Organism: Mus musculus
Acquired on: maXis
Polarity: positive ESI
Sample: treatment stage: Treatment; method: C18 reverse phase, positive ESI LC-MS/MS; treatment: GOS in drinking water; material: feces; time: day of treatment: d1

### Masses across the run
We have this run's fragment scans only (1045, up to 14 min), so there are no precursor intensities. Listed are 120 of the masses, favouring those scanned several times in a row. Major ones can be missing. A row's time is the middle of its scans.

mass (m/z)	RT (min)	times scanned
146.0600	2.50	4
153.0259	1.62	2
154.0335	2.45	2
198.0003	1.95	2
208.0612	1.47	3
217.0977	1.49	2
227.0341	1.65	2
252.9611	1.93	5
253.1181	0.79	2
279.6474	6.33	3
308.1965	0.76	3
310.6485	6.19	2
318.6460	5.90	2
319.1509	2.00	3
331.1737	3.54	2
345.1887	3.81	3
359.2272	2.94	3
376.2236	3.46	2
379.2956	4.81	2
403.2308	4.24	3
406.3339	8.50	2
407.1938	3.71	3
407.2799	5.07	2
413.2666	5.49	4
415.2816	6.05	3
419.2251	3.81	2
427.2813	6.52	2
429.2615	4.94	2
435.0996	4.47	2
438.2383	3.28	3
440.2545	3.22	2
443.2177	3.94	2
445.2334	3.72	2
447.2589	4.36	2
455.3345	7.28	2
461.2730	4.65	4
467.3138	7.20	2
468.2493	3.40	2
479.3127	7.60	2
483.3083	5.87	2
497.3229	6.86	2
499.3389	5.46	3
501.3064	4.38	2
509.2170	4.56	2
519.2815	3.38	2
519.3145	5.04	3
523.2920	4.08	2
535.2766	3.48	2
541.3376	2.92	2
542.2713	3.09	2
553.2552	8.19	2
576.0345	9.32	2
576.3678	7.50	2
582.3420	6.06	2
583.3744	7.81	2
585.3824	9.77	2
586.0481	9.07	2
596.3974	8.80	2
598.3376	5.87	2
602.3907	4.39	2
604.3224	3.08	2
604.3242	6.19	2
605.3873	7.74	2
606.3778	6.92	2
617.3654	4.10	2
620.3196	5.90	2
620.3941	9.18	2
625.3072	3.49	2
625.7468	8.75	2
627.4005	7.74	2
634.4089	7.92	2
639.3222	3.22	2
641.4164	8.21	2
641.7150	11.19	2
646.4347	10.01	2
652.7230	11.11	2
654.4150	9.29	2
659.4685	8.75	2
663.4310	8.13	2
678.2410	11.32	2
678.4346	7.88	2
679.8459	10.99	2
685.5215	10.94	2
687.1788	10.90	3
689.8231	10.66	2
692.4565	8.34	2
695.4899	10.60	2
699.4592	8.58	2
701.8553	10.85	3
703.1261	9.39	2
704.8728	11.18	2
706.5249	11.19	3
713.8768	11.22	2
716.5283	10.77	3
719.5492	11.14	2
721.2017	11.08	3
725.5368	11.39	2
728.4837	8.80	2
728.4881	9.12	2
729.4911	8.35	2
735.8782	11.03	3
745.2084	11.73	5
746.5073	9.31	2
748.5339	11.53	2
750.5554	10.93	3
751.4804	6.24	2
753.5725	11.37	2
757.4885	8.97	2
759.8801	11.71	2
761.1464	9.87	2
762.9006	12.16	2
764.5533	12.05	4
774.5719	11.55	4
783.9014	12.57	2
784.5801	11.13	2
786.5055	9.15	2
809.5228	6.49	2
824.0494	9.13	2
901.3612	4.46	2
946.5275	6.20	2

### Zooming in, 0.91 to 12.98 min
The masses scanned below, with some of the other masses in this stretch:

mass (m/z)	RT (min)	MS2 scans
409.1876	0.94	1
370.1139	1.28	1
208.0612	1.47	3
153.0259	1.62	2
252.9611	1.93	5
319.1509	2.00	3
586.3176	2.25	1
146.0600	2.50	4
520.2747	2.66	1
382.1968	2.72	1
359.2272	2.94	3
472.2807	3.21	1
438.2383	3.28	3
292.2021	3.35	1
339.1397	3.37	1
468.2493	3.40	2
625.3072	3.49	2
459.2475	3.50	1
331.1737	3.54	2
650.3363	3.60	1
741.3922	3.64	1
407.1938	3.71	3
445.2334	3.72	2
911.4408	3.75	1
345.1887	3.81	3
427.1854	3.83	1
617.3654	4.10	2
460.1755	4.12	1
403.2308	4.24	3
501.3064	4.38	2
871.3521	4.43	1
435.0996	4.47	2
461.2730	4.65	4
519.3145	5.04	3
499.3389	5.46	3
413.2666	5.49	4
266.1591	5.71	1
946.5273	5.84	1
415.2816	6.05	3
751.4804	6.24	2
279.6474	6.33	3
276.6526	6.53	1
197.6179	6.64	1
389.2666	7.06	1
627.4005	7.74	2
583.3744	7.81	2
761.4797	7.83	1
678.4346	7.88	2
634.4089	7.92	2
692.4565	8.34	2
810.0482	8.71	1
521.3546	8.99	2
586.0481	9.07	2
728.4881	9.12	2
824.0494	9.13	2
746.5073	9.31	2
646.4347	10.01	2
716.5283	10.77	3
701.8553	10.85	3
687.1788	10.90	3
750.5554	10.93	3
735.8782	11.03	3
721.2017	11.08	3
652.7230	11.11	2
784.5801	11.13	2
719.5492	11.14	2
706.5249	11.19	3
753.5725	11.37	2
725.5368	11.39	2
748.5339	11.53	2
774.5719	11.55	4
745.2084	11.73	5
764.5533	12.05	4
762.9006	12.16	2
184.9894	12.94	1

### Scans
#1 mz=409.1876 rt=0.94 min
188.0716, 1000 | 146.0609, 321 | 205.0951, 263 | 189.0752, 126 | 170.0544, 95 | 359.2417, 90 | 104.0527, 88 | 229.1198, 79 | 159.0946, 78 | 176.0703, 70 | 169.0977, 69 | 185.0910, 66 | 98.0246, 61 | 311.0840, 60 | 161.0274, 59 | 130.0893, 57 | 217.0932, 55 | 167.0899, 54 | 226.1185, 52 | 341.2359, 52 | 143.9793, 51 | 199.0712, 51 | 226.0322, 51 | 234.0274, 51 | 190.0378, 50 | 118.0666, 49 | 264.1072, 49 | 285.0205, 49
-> Ion C22H25N4O4+, likely [M+H]+ of C22H24N4O4; structure open. Confidence 0.87.
Peak assignments: 229.1198 C10H17N2O4+ (C12H8N2 lost) | 226.1185 C10H16N3O3+ (C12H9NO lost) | 217.0932 C7H13N4O4+ (C15H12 lost) | 199.0712 C8H11N2O4+ | 188.0716 C11H10NO2+ | 185.0910 C8H13N2O3+ | 176.0703 C10H10NO2+ | 169.0977 C8H13N2O2+ | 146.0609 C9H8NO+ | 98.0246 C4H4NO2+

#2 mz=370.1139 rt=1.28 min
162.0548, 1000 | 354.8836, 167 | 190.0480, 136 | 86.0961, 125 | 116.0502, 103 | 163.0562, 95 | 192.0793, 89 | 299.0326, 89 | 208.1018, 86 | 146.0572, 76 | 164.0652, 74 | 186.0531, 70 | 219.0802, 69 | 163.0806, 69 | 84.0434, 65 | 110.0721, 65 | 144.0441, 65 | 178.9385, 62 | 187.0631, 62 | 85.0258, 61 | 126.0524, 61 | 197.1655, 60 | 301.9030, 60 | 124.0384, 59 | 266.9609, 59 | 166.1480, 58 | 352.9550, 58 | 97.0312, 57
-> Tentative composition C16H20NO9+. A better scan would help confirm this. Confidence 0.79.
Peak assignments: 192.0793 C14H10N+ | 162.0548 C9H8NO2+ | 144.0441 C9H6NO+ | 124.0384 C6H6NO2+ | 116.0502 C8H6N+ | 86.0961 C5H12N+ | 84.0434 C4H6NO+

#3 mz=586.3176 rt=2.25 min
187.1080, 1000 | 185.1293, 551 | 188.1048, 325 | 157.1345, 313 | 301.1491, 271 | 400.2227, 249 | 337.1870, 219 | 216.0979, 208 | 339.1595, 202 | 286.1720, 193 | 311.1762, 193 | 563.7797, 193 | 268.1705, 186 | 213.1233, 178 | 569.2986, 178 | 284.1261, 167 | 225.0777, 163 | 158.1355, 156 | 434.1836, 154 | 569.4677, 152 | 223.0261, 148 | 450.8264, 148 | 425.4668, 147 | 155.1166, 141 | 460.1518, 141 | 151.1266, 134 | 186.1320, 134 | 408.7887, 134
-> Ion C25H44N7O9+, likely [M+H]+ of C25H43N7O9; structure open. A better scan would help confirm this. Confidence 0.81.
Peak assignments: 400.2227 C22H30N3O4+ | 339.1595 C10H23N6O7+ | 311.1762 C19H23N2O2+ | 286.1720 C8H24N5O6+ | 268.1705 C18H22NO+ | 213.1233 C10H17N2O3+ | 187.1080 C8H15N2O3+ | 185.1293 C9H17N2O2+ | 157.1345 C8H17N2O+

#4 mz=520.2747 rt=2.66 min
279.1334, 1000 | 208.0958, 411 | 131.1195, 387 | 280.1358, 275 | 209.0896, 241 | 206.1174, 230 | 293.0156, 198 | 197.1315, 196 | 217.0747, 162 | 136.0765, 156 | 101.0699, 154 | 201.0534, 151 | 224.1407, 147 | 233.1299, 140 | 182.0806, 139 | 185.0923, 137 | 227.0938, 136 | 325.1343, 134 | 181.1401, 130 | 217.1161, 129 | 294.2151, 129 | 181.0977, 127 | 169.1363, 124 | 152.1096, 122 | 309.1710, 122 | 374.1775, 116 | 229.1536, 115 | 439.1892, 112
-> By mass alone: 136.0765 C8H10NO+, 101.0699 C4H9N2O+. Possible markers: 136.0765 (tyrosine immonium).

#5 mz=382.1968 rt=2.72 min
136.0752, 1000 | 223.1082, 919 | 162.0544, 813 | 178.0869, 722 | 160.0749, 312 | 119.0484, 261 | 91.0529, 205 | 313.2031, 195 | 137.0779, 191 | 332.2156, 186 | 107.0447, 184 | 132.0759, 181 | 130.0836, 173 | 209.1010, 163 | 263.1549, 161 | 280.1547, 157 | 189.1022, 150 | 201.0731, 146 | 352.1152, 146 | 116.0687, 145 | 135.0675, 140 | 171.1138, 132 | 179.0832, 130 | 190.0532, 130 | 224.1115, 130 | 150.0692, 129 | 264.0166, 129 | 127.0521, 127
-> Tentative composition C18H28N3O6+. Confidence 0.56.
Peak assignments: 280.1547 C15H22NO4+ (C3H6N2O2 lost) | 223.1082 C11H15N2O3+ (C7H13NO3 lost) | 209.1010 C8H17O6+ (C10H11N3 lost) | 189.1022 C11H13N2O+ (C7H15NO5 lost) | 178.0869 C10H12NO2+ | 171.1138 C8H15N2O2+ | 162.0544 C9H8NO2+ | 160.0749 C10H10NO+ | 136.0752 C8H10NO+ | 132.0759 C4H10N3O2+ | 119.0484 C8H7O+ | 107.0447 C2H7N2O3+
Possible structures for C18H27N3O6 [M+H]+ (probability): Tyr-Ser-Leu, CC(C)CC(NC(=O)C(CO)NC(=O)C(N)Cc1ccc(O)cc1)C(=O)O, p=0.22 | Ser-Tyr-Ile, CCC(C)C(NC(=O)C(Cc1ccc(O)cc1)NC(=O)C(N)CO)C(=O)O, p=0.06 | Ser-Tyr-Leu, CC(C)CC(NC(=O)C(Cc1ccc(O)cc1)NC(=O)C(N)CO)C(=O)O, p=0.06 | none of these, p=0.66

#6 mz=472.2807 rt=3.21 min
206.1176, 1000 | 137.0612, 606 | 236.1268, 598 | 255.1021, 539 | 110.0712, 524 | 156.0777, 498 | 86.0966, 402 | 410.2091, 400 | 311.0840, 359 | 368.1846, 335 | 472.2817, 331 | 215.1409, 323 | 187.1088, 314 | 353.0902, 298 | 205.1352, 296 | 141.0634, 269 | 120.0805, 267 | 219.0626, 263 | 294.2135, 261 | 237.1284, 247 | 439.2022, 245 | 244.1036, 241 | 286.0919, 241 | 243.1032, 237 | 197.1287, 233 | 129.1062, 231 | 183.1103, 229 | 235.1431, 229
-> Ion C26H38N3O5+, likely [M+H]+ of C26H37N3O5; structure open. Confidence 0.81. Likely class: Phenols. A better scan would help confirm this.
Peak assignments: 472.2817 C26H38N3O5+ precursor | 410.2091 C23H28N3O4+ | 368.1846 C22H26NO4+ (C4H12N2O lost) | 255.1021 C16H15O3+ | 243.1032 C15H15O3+ | 236.1268 C13H18NO3+ | 235.1431 C13H19N2O2+ | 206.1176 C12H16NO2+ | 205.1352 C12H17N2O+ | 197.1287 C10H17N2O2+ | 187.1088 C8H15N2O3+ | 156.0777 C6H10N3O2+ | 120.0805 C8H10N+ | 110.0712 C5H8N3+ | 86.0966 C5H12N+
Possible structures for C26H37N3O5 [M+H]+ (probability): COc1cc(CCC(=O)NCCCCNCCCNC(=O)CCc2ccc(O)cc2)ccc1O (in silico), p=0.14 | none of these, p=0.86

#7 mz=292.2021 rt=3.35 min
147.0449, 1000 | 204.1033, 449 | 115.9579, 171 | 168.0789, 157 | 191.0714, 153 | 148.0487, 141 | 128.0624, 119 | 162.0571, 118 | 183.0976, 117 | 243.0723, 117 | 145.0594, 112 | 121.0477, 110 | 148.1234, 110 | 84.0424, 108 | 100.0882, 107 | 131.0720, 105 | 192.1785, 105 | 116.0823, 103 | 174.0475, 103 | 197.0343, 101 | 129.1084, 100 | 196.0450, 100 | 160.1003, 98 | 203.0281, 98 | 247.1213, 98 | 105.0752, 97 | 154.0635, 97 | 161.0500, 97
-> Formula candidates: C16H26N3O2+, score 0.09.

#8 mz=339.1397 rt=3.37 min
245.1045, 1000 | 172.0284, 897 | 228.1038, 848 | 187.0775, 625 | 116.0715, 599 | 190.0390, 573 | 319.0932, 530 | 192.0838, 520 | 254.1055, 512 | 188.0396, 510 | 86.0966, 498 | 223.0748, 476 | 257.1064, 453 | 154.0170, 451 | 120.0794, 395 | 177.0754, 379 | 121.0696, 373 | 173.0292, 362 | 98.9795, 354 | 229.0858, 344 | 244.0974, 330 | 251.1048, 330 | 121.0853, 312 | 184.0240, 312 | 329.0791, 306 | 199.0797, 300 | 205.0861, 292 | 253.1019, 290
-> By mass alone: 121.0853 C5H13O3+, 116.0715 C5H10NO2+, 86.0966 C5H12N+. Possible markers: 86.0966 (leucine or isoleucine immonium).

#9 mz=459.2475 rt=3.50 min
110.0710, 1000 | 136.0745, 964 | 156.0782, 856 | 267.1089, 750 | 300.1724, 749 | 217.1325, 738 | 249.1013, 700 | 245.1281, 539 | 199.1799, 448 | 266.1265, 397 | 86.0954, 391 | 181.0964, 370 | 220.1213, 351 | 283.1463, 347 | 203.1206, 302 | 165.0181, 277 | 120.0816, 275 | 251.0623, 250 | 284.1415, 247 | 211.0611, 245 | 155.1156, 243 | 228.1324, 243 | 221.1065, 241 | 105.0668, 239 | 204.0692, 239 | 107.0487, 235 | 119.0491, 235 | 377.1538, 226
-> By mass alone: 120.0816 C8H10N+, 86.0954 C5H12N+. Possible markers: 120.0816 (phenylalanine immonium), 86.0954 (leucine or isoleucine immonium).

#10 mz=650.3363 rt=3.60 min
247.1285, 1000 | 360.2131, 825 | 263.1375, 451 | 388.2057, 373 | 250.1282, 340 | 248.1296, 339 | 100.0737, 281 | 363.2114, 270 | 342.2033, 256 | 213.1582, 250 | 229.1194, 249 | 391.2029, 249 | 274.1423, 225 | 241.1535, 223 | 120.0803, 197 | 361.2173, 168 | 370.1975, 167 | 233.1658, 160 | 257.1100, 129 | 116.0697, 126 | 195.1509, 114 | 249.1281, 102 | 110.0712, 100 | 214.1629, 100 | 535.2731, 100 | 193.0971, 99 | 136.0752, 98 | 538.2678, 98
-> Ion C31H48N5O10+, likely [M+H]+ of C31H47N5O10; structure open. Confidence 0.78. Likely class: Carboxylic acids and derivatives.
Peak assignments: 535.2731 C26H39N4O8+ (C5H9NO2 lost) | 391.2029 C12H31N4O10+ | 370.1975 C17H28N3O6+ | 360.2131 C16H30N3O6+ | 342.2033 C16H28N3O5+ | 257.1100 C6H17N4O7+ | 249.1281 C18H17O+ | 247.1285 C10H19N2O5+ | 233.1658 C14H21N2O+ | 229.1194 C10H17N2O4+ | 195.1509 C11H19N2O+ | 193.0971 C10H13N2O2+ | 136.0752 C8H10NO+ | 120.0803 C8H10N+ | 116.0697 C5H10NO2+ | 110.0712 C5H8N3+

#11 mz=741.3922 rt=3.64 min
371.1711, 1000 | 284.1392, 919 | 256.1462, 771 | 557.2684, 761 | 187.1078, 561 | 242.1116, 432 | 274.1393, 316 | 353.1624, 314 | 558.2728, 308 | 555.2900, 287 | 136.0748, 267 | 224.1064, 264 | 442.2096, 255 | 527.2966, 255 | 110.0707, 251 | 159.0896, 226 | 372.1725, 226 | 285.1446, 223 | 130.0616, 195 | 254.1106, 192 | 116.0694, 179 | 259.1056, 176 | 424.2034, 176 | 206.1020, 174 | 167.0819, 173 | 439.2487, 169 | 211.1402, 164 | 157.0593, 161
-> Ion C36H53N8O9+, likely [M+H]+ of C36H52N8O9; structure open. Confidence 0.90. Likely class: Polypeptides.
Peak assignments: 424.2034 C15H30N5O9+ | 284.1392 C16H18N3O2+ | 254.1106 C6H16N5O6+ | 224.1064 C15H14NO+ | 187.1078 C8H15N2O3+ | 167.0819 C8H11N2O2+ | 136.0748 C8H10NO+ | 130.0616 C4H8N3O2+ | 110.0707 C5H8N3+

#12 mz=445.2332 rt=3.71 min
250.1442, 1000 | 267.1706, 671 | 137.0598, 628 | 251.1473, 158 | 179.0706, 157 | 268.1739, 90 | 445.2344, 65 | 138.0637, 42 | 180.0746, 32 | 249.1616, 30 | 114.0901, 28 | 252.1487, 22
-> Tentatively JBIR-94, COc1cc(CCC(=O)NCCCCNC(=O)CCc2ccc(O)c(OC)c2)ccc1O (C24H32N2O6, [M+H]+). Confidence 0.67. Likely class: Phenols.
Peak assignments: 445.2344 C24H33N2O6+ precursor | 267.1706 C14H23N2O3+ (C10H10O3 lost) | 250.1442 C14H20NO3+ (C10H13NO3 lost) | 179.0706 C10H11O3+ | 137.0598 C8H9O2+
Possible structures for C24H32N2O6 [M+H]+ (probability): JBIR-94, COc1cc(CCC(=O)NCCCCNC(=O)CCc2ccc(O)c(OC)c2)ccc1O, p=0.67 | none of these, p=0.33

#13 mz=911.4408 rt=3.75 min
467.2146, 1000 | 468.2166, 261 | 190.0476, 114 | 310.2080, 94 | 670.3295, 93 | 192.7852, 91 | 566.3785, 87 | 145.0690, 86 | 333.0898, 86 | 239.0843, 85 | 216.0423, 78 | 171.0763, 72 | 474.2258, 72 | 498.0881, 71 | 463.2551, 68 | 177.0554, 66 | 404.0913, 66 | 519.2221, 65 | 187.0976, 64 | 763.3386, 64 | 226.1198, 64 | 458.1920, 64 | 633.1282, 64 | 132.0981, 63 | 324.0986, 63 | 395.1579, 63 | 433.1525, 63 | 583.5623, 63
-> Appears at about the same time as scan 12, and the two masses fit one molecule, C24H32N2O6, as [M+H]+ there and [2M+Na]+ here. The ion is then C48H64N4NaO12+.
Peak assignments: 310.2080 C14H29N3NaO3+ | 216.0423 C13H7NNaO+ | 190.0476 C8H9NNaO3+ | 177.0554 C10H9O3+ | 171.0763 C7H11N2O3+

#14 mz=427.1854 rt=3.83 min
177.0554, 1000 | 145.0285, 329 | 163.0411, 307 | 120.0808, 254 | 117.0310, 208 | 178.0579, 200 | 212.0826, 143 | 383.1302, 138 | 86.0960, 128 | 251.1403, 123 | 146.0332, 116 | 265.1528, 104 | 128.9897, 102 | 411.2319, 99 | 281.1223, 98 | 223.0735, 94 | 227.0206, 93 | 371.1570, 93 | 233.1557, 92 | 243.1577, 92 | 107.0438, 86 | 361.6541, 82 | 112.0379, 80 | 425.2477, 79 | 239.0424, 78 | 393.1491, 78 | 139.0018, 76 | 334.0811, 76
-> Ion C23H27N2O6+, likely [M+H]+ of C23H26N2O6; structure open. Confidence 0.76.
Peak assignments: 251.1403 C13H19N2O3+ (C10H8O3 lost) | 223.0735 C15H11O2+ | 177.0554 C10H9O3+ | 145.0285 C9H5O2+ | 120.0808 C8H10N+ | 86.0960 C5H12N+
Possible structures for C23H26N2O6 [M+H]+ (probability): COc1cc(C=CC(=O)NCCCNC(=O)C=Cc2ccc(O)c(OC)c2)ccc1O, p=0.08 | COc1ccc(C=CC(=O)NCCCNC(=O)C=Cc2ccc(OC)c(O)c2)cc1O, p=0.04 | none of these, p=0.88

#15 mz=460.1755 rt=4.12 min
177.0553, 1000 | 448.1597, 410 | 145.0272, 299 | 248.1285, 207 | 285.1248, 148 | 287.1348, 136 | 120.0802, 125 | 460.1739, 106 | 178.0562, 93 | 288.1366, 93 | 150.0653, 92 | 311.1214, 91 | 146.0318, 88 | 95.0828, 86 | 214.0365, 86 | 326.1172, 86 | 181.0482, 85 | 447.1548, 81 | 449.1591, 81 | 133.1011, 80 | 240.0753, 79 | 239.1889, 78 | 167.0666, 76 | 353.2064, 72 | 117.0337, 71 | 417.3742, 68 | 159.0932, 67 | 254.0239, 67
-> Tentative composition C27H26NO6+. Confidence 0.55.
Peak assignments: 460.1739 C27H26NO6+ precursor | 326.1172 C22H16NO2+ (C5H10O4 lost) | 288.1366 C20H18NO+ (C7H8O5 lost) | 248.1285 C14H18NO3+ | 181.0482 C9H9O4+ | 177.0553 C10H9O3+ | 145.0272 C9H5O2+ | 133.1011 C10H13+ | 120.0802 C8H10N+ | 117.0337 C8H5O+

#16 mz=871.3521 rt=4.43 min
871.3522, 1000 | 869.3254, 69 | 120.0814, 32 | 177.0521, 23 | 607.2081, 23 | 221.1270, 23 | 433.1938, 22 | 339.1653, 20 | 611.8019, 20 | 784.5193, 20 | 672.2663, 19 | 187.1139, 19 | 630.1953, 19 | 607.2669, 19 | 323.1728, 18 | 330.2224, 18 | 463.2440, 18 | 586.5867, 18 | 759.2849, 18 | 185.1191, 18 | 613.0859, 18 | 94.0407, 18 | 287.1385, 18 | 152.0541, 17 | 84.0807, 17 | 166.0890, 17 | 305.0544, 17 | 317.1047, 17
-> By mass alone: 120.0814 C8H10N+, 84.0807 C5H10N+. Possible markers: 120.0814 (phenylalanine immonium), 84.0807 (lysine or pipecolate immonium).

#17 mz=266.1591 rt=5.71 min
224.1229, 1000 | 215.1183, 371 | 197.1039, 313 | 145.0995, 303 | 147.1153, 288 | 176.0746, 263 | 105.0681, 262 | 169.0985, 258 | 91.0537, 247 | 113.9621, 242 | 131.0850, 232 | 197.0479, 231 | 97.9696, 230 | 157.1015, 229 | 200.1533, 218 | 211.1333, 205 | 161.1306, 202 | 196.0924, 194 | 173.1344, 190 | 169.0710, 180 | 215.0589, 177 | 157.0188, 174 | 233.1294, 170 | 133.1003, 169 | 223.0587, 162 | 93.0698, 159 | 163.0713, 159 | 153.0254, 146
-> By mass alone: 93.0698 C7H9+.

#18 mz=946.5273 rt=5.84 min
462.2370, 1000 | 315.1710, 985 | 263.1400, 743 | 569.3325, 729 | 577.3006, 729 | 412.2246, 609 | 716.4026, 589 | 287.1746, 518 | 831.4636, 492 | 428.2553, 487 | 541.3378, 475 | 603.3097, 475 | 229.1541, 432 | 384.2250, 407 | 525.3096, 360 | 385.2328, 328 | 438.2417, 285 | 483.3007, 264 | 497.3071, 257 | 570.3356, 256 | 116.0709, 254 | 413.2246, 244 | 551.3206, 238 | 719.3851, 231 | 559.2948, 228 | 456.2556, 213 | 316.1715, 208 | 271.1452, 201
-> By mass alone: 116.0709 C5H10NO2+.

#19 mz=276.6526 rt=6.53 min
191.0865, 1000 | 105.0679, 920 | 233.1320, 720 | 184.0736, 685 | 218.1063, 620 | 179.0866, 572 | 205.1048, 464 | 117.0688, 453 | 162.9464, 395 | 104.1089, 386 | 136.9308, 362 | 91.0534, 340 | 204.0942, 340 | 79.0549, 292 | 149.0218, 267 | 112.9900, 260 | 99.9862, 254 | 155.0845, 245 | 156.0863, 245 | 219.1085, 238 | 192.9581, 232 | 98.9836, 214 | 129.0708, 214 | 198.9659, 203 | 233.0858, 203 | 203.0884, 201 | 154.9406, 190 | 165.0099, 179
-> Unknown.

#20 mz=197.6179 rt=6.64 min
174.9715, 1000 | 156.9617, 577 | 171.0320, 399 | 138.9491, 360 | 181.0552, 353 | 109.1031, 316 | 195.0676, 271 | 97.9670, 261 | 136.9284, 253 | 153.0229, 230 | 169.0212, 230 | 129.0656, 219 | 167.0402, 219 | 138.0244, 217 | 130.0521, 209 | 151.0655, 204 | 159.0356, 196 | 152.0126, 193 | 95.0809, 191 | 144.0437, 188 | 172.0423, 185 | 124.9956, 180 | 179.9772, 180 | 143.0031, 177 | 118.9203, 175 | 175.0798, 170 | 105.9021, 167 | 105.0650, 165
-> Unknown.

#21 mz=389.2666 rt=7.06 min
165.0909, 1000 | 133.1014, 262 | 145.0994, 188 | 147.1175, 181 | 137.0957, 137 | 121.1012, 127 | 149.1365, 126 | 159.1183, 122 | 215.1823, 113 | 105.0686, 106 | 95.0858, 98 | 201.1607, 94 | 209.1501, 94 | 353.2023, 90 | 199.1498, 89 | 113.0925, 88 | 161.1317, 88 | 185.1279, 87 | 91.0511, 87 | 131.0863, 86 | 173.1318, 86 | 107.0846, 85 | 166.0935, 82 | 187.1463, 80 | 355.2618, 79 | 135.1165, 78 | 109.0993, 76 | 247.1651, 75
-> By mass alone: 147.1175 C11H15+, 135.1165 C10H15+, 133.1014 C10H13+, 131.0863 C10H11+, 121.1012 C9H13+, 95.0858 C7H11+.

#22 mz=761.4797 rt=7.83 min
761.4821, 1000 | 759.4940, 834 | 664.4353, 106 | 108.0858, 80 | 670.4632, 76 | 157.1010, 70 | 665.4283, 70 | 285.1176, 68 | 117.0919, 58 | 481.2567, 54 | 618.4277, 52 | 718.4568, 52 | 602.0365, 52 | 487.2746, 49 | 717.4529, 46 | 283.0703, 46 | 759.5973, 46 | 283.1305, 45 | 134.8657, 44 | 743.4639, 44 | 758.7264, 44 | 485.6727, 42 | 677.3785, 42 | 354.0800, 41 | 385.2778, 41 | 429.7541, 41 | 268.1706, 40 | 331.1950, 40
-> By mass alone: 157.1010 C12H13+, 117.0919 C6H13O2+.

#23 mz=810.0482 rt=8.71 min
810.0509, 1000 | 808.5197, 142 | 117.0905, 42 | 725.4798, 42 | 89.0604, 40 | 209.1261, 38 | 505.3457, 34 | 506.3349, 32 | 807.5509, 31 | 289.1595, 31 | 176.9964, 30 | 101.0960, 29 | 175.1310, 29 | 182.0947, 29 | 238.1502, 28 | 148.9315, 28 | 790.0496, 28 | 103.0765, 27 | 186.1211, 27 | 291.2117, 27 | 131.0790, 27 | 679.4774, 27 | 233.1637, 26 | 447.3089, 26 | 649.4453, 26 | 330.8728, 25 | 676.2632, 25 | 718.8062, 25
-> By mass alone: 103.0765 C5H11O2+, 89.0604 C4H9O2+. Possible markers: 89.0604 (polyethylene glycol unit).

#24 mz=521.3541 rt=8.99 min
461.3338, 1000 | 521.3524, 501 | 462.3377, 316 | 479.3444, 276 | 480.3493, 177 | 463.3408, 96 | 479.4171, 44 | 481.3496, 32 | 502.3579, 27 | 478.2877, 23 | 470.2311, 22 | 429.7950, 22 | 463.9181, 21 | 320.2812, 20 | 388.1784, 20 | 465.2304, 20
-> Neutral losses: C2H2O to 479.3444, C2H4O2 to 461.3338.

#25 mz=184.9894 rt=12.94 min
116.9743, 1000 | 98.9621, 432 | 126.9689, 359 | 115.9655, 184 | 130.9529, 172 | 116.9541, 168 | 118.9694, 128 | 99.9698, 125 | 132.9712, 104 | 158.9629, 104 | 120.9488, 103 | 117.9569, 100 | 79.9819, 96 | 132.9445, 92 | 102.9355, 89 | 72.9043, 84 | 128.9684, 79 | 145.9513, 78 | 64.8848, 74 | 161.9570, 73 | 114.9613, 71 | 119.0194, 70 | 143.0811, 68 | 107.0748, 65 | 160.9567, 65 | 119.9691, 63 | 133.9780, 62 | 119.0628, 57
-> Reads as inorganic or metal-containing ion. Confidence 0.80.

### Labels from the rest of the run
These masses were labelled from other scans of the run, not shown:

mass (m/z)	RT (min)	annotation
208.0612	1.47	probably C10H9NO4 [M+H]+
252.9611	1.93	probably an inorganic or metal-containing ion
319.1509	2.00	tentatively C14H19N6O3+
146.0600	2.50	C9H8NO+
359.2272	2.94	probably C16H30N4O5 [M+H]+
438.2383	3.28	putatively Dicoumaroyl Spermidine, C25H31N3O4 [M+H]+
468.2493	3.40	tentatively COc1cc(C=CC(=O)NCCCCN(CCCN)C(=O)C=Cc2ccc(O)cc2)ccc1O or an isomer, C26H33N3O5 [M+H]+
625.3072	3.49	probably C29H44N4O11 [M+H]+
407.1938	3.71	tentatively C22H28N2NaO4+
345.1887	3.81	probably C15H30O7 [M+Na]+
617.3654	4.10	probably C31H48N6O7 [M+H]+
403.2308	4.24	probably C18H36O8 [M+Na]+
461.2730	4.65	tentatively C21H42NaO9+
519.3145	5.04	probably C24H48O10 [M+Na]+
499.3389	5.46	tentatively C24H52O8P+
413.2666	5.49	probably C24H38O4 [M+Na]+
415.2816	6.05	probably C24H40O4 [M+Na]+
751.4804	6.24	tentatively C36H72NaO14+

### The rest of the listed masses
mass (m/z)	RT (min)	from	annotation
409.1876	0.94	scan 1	probably C22H24N4O4 [M+H]+
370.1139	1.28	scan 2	tentatively C16H20NO9+
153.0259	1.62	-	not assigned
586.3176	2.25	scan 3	probably C25H43N7O9 [M+H]+
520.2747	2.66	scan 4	not assigned
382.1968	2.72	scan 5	tentatively C18H28N3O6+
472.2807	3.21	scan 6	probably C26H37N3O5 [M+H]+
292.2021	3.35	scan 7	not assigned
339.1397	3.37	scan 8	not assigned
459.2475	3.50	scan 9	not assigned
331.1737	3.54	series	likely a PEG-type polymer or detergent, in a series 44.026 Da apart in neutral mass
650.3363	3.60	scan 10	probably C31H47N5O10 [M+H]+
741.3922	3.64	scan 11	probably C36H52N8O9 [M+H]+
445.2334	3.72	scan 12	tentatively JBIR-94, C24H32N2O6 [M+H]+
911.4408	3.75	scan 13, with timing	probably [2M+Na]+ of the molecule that gives 445.2334 (tentatively JBIR-94)
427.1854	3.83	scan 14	probably C23H26N2O6 [M+H]+
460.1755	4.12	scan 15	tentatively C27H26NO6+
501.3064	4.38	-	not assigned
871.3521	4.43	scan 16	not assigned
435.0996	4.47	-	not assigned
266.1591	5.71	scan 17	not assigned
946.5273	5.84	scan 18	not assigned
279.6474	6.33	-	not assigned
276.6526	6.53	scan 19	not assigned
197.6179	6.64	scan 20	not assigned
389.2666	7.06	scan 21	not assigned
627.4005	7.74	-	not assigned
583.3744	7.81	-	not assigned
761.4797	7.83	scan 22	not assigned
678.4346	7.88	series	likely a PEG-type polymer or detergent, in a series 44.026 Da apart in neutral mass
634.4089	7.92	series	likely a PEG-type polymer or detergent, in a series 44.026 Da apart in neutral mass
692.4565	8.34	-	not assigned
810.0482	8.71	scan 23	not assigned
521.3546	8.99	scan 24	not assigned
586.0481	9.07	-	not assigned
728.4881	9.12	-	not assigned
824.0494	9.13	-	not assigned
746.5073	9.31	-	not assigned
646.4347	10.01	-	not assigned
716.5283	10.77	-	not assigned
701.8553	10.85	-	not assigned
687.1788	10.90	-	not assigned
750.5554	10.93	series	likely a PEG-type polymer or detergent, in a series 44.026 Da apart in neutral mass
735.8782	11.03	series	likely a PEG-type polymer or detergent, in a series 44.026 Da apart in neutral mass
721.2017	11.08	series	likely a PEG-type polymer or detergent, in a series 44.026 Da apart in neutral mass
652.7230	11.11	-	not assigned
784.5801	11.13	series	likely a PEG-type polymer or detergent, in a series 44.026 Da apart in neutral mass
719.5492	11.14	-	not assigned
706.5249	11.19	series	likely a PEG-type polymer or detergent, in a series 44.026 Da apart in neutral mass
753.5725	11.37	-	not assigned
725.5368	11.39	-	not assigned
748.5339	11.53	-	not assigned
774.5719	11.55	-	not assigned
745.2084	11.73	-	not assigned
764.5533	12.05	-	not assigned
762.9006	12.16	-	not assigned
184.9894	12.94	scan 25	probably an inorganic or metal-containing ion

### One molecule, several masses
- At 3.72 min, 2 masses probably come from one molecule, tentatively JBIR-94 (C24H32N2O6): 445.2334 [M+H]+ and 911.4408 [2M+Na]+.